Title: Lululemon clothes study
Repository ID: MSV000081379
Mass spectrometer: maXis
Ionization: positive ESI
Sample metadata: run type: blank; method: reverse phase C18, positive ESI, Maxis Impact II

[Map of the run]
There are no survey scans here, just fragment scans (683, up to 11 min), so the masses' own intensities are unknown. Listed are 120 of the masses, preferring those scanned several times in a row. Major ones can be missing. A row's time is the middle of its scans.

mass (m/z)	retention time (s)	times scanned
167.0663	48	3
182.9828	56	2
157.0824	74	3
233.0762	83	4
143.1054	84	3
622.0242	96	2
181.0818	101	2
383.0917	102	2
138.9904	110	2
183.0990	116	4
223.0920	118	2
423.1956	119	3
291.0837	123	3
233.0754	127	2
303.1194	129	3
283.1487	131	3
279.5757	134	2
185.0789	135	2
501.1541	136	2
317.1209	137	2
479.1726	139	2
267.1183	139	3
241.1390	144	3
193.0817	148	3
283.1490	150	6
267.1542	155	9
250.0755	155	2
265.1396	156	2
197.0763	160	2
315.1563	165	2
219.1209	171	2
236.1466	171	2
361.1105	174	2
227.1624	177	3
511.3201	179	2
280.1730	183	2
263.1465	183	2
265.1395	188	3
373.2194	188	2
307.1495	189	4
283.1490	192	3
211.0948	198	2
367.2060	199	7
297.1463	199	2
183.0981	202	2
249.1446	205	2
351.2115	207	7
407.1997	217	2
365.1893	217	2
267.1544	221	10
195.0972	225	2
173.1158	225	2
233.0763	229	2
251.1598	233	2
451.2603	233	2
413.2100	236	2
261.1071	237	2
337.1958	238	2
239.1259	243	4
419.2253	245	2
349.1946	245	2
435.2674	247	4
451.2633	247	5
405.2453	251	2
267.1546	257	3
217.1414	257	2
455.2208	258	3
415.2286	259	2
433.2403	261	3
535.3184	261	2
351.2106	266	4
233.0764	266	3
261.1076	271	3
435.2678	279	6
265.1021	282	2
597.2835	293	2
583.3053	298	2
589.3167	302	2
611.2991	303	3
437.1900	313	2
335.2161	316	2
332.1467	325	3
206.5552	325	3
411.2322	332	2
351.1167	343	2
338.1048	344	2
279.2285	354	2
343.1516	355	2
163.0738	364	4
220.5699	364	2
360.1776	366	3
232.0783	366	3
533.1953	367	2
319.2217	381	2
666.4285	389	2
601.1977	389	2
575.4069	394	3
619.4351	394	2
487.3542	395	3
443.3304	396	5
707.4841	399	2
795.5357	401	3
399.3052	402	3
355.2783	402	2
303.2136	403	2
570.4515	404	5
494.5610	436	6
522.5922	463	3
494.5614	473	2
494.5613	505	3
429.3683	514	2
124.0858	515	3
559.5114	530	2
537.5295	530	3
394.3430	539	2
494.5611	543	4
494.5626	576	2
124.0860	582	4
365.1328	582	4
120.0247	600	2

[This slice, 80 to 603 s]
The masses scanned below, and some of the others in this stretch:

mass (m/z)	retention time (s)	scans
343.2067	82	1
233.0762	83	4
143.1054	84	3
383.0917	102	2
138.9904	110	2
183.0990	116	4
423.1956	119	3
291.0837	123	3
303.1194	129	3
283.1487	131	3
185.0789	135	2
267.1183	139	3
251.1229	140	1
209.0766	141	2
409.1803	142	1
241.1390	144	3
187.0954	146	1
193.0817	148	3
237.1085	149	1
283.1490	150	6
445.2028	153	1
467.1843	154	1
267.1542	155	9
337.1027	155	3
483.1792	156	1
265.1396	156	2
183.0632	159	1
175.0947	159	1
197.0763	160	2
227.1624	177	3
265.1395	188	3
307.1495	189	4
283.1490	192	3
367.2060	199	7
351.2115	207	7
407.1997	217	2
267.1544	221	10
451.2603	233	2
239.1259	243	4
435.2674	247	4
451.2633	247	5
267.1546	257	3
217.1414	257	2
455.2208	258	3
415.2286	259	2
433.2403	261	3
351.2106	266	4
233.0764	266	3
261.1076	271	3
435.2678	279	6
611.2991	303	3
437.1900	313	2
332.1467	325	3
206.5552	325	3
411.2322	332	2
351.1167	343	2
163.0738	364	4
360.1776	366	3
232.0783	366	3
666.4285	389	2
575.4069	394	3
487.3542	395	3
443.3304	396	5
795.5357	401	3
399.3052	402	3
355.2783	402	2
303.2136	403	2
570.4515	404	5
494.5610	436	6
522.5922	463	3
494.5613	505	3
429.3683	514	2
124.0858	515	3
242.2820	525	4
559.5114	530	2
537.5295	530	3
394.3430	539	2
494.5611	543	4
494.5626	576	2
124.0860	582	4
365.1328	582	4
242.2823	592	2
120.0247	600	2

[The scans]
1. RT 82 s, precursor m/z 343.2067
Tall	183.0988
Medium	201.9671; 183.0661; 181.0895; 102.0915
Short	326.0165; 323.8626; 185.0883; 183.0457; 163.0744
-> The ion is C16H32NaO6+. A better scan would help confirm this. Estimated probability 0.94.
Peak formulas, by exact mass: 183.0988 C8H16NaO3+

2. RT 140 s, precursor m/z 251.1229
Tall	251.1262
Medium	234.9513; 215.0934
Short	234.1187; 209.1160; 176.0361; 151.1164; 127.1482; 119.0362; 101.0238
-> Best ion formula, uncertain: C12H20NaO4+. A better scan would help confirm this.

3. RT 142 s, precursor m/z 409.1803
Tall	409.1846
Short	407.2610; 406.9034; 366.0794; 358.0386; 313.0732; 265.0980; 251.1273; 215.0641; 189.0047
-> Best ion formula, uncertain: C19H30NaO8+. Another ion of the same compound would help confirm this.

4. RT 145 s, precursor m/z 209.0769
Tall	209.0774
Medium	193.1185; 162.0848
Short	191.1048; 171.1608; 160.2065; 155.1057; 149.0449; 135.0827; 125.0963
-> Best ion formula, uncertain: C9H14NaO4+. A better scan would help confirm this.

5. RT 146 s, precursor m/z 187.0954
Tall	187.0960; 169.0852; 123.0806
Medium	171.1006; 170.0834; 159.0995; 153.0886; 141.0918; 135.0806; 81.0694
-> C9H15O4+; most likely C9H14O4 as [M+H]+. No structure assigned. A better scan would help confirm this. Estimated probability 0.81.
Peak formulas, by exact mass: 187.0960 precursor; 169.0852 C9H13O3+ (H2O lost); 141.0918 C8H13O2+ (CH2O2 lost); 123.0806 C8H11O+ (CH2O2 + H2O lost); 81.0694 C6H9+

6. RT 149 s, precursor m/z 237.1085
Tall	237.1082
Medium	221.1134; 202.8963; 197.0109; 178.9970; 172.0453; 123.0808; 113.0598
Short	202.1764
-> Best ion formula, uncertain: C11H18NaO4+. Another ion of the same compound would help confirm this.

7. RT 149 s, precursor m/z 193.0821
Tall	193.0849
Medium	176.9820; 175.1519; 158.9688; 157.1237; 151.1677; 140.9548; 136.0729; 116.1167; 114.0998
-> Best ion formula, uncertain: C9H14NaO3+. A better scan would help confirm this. Much of the strong signal is not assigned to this ion.

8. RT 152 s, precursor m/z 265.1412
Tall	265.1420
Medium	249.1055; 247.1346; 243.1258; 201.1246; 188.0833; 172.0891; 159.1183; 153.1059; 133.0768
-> The ion is C15H21O4+. A better scan would help confirm this. Much of the strong signal is not assigned to this ion.

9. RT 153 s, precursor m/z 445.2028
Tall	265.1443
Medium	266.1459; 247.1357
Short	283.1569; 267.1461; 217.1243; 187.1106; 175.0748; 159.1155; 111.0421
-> [M+H]+ of C21H32O10; a weak lead is dihydrophaseic acid 4-O-glucoside, CC(C=CC1(O)C2(C)COC1(C)CC(OC1OC(CO)C(O)C(O)C1O)C2)=CC(=O)O or something close to it. Estimated probability 0.66.
Peak formulas, by exact mass: 283.1569 C15H23O5+; 265.1443 C15H21O4+; 247.1357 C15H19O3+; 217.1243 C14H17O2+; 187.1106 C13H15O+; 175.0748 C11H11O2+; 159.1155 C12H15+

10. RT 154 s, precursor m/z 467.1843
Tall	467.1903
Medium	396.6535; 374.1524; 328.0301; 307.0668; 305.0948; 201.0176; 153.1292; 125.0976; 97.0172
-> Elutes with scan 9, and the two masses fit one molecule, C21H32O10, as [M+H]+ there and [M+Na]+ here. The ion is then C21H32NaO10+.
Peak formulas, by exact mass: 467.1903 precursor; 153.1292 C10H17O+; 125.0976 C8H13O+

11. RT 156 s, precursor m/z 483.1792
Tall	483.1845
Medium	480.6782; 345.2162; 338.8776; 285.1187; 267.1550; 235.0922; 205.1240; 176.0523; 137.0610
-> C21H32NaO11+; most likely C21H32O11 as [M+Na]+. No structure assigned. Another ion of the same compound would help confirm this. Estimated probability 0.77.
Peak formulas, by exact mass: 483.1845 precursor; 285.1187 C10H21O9+; 267.1550 C13H24NaO4+; 235.0922 C11H16NaO4+; 205.1240 C13H17O2+; 137.0610 C8H9O2+

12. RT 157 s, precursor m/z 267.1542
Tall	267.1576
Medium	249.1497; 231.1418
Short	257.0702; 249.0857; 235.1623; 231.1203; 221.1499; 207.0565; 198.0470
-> Best ion formula, uncertain: C13H24NaO4+. A better scan would help confirm this.

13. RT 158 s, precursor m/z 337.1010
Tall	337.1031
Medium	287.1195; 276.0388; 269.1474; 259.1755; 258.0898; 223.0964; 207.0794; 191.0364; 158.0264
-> Best ion formula, uncertain: C18H18NaO5+. Another ion of the same compound would help confirm this. Much of the strong signal is not assigned to this ion.

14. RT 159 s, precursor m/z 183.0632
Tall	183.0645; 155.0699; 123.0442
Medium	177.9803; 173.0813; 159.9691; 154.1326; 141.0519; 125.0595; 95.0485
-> The ion is C9H11O4+. A better scan would help confirm this.

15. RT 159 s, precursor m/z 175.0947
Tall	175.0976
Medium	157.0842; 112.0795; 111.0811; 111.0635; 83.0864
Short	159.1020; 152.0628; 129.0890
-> [M+H]+ of C8H14O4; best candidate, uncertain: Suberic acid, O=C(O)CCCCCCC(=O)O. A better scan would help confirm this. Estimated probability 0.54.
Structure candidates for C8H14O4 [M+H]+, most likely first: Suberic acid, O=C(O)CCCCCCC(=O)O (0.54); not listed (0.46)
Peak formulas, by exact mass: 175.0976 precursor; 157.0842 C8H13O3+ (H2O lost); 111.0811 C7H11O+ (CH2O2 + H2O lost); 83.0864 C6H11+ (C2H4O4 lost)

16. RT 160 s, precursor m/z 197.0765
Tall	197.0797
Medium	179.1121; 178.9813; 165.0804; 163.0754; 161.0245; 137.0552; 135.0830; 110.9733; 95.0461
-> Appears at about the same time as scan 15, and together they fit one molecule, C8H14O4, as [M+H]+ there and [M+Na]+ here. So this ion is probably C8H14NaO4+.

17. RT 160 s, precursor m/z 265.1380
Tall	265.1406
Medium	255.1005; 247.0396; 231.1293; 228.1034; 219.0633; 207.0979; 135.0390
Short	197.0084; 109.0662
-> Best ion formula, uncertain: C13H22NaO4+. Another ion of the same compound would help confirm this.

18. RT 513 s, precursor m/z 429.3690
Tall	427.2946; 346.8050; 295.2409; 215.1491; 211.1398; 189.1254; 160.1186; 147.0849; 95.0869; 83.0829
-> Best ion formula, uncertain: C29H49O2+. A better scan would help confirm this. Much of the strong signal is not assigned to this ion.

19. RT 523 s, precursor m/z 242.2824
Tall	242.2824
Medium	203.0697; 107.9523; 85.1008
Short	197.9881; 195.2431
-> Best ion formula, uncertain: C16H36N+.

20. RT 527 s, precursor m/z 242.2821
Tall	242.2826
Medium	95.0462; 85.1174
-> Best ion formula, uncertain: C16H36N+. A better scan would help confirm this.

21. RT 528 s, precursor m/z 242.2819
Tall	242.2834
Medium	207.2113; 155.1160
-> Best ion formula, uncertain: C16H36N+. A better scan would help confirm this.

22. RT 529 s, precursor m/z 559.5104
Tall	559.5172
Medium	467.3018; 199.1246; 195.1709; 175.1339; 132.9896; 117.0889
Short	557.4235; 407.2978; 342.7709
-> Best ion formula, uncertain: C34H68N2NaO2+. Another ion of the same compound would help confirm this.

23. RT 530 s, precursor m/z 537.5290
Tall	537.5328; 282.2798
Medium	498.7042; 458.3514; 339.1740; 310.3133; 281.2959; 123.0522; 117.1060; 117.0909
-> The ion is C34H69N2O2+. A better scan would help confirm this.

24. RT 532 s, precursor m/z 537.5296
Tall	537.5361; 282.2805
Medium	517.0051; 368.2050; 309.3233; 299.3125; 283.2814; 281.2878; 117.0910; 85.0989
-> Best ion formula, uncertain: C34H69N2O2+. A better scan would help confirm this.

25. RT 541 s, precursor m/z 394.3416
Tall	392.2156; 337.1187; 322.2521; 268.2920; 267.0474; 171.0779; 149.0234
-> Best ion formula, uncertain: C28H44N+. A better scan would help confirm this.

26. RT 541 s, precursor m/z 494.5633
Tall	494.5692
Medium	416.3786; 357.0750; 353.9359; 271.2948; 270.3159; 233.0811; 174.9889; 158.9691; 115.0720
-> [M]+ of C34H72N; a weak lead is Dihexadecyldimethylammonium, CCCCCCCCCCCCCCCC[N+](C)(C)CCCCCCCCCCCCCCCC or something close to it.

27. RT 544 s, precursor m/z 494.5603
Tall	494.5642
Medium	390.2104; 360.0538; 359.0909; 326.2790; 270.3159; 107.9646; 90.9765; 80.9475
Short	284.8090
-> Best ion formula, uncertain: C34H72N+. A better scan would help confirm this.

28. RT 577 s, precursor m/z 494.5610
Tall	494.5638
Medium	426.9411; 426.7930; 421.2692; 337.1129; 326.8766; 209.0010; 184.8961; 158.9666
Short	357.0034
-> Best ion formula, uncertain: C34H72N+. A better scan would help confirm this.

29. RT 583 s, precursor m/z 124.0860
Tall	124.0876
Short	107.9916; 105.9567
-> The ion is C6H10N3+. A better scan would help confirm this.

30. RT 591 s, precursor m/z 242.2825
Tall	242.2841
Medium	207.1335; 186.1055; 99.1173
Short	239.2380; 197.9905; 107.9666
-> Best ion formula, uncertain: C16H36N+.

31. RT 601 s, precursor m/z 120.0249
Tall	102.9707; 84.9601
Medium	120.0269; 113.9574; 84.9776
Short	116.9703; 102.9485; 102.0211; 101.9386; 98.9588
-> Likely inorganic or metal-containing ion. Estimated probability 0.80.

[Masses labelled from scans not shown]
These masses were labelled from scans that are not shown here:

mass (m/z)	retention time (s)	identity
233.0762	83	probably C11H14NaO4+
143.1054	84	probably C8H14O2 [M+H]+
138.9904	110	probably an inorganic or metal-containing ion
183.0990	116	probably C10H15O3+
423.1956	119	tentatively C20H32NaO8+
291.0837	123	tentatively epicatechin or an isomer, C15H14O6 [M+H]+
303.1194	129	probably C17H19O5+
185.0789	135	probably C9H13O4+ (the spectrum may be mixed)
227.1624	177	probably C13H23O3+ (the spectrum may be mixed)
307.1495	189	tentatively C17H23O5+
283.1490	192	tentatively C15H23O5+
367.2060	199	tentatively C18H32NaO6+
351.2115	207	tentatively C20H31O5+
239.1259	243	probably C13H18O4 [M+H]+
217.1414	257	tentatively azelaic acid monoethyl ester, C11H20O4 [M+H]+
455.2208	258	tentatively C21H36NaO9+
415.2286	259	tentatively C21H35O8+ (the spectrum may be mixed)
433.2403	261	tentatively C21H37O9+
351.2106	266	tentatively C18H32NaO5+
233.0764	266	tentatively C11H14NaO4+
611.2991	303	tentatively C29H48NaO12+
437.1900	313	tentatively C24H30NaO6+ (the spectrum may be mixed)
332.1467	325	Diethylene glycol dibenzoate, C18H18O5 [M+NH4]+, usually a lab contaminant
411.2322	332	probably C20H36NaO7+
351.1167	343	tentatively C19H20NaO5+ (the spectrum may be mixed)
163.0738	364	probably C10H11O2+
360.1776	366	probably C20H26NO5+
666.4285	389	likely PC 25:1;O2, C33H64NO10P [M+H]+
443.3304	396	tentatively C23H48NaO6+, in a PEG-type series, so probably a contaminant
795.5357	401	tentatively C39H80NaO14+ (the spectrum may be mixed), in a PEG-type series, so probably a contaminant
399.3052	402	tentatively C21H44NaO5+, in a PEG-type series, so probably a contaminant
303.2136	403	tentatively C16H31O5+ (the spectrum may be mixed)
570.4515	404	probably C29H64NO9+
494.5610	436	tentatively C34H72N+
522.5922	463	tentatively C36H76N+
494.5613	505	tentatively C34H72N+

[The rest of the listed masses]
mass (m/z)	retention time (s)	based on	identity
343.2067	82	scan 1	probably C16H32NaO6+
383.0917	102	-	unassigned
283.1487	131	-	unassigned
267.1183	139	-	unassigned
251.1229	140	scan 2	tentatively C12H20NaO4+
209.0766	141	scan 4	tentatively C9H14NaO4+
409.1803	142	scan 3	tentatively C19H30NaO8+
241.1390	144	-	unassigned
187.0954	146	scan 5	probably C9H14O4 [M+H]+
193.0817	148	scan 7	tentatively C9H14NaO3+ (the spectrum may be mixed)
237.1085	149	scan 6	tentatively C11H18NaO4+
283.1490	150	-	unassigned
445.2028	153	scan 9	tentatively dihydrophaseic acid 4-O-glucoside or an isomer, C21H32O10 [M+H]+
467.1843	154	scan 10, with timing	probably [M+Na]+ of the molecule that gives 445.2028 (tentatively dihydrophaseic acid 4-O-glucoside or an isomer)
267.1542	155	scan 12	tentatively C13H24NaO4+
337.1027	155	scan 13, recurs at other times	tentatively C18H18NaO5+ (the spectrum may be mixed) (perhaps background, or a peak's tail)
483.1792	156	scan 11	probably C21H32O11 [M+Na]+
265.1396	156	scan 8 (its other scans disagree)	probably C15H21O4+ (the spectrum may be mixed)
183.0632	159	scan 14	probably C9H11O4+
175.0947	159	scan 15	tentatively Suberic acid, C8H14O4 [M+H]+
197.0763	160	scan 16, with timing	probably [M+Na]+ of the molecule that gives 175.0947 (tentatively Suberic acid)
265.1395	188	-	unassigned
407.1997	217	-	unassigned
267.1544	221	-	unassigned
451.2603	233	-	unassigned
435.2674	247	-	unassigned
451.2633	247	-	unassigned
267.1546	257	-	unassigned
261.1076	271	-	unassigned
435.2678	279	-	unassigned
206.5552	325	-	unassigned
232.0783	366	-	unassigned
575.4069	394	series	likely a PEG-type polymer or detergent, in a series 44.026 Da apart in neutral mass
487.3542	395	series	likely a PEG-type polymer or detergent, in a series 44.026 Da apart in neutral mass
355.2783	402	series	likely a PEG-type polymer or detergent, in a series 44.026 Da apart in neutral mass
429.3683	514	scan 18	tentatively C29H49O2+ (the spectrum may be mixed)
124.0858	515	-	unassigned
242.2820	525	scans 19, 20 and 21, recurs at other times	tentatively C16H36N+ (perhaps background, or a peak's tail)
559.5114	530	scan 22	tentatively C34H68N2NaO2+
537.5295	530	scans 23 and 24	probably C34H69N2O2+
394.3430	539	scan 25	tentatively C28H44N+
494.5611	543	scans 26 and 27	tentatively Dihexadecyldimethylammonium or an isomer, C34H72N [M]+, usually a lab contaminant
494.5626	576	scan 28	tentatively C34H72N+
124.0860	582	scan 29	probably C6H10N3+
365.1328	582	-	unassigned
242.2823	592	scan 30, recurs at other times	tentatively C16H36N+ (perhaps background, or a peak's tail)
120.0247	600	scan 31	probably an inorganic or metal-containing ion

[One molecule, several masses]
- At 153 s, 2 masses probably come from one molecule, tentatively dihydrophaseic acid 4-O-glucoside or an isomer (C21H32O10): 445.2028 [M+H]+ and 467.1843 [M+Na]+.
- At 159 s, 2 masses probably come from one molecule, tentatively Suberic acid (C8H14O4): 175.0947 [M+H]+ and 197.0763 [M+Na]+.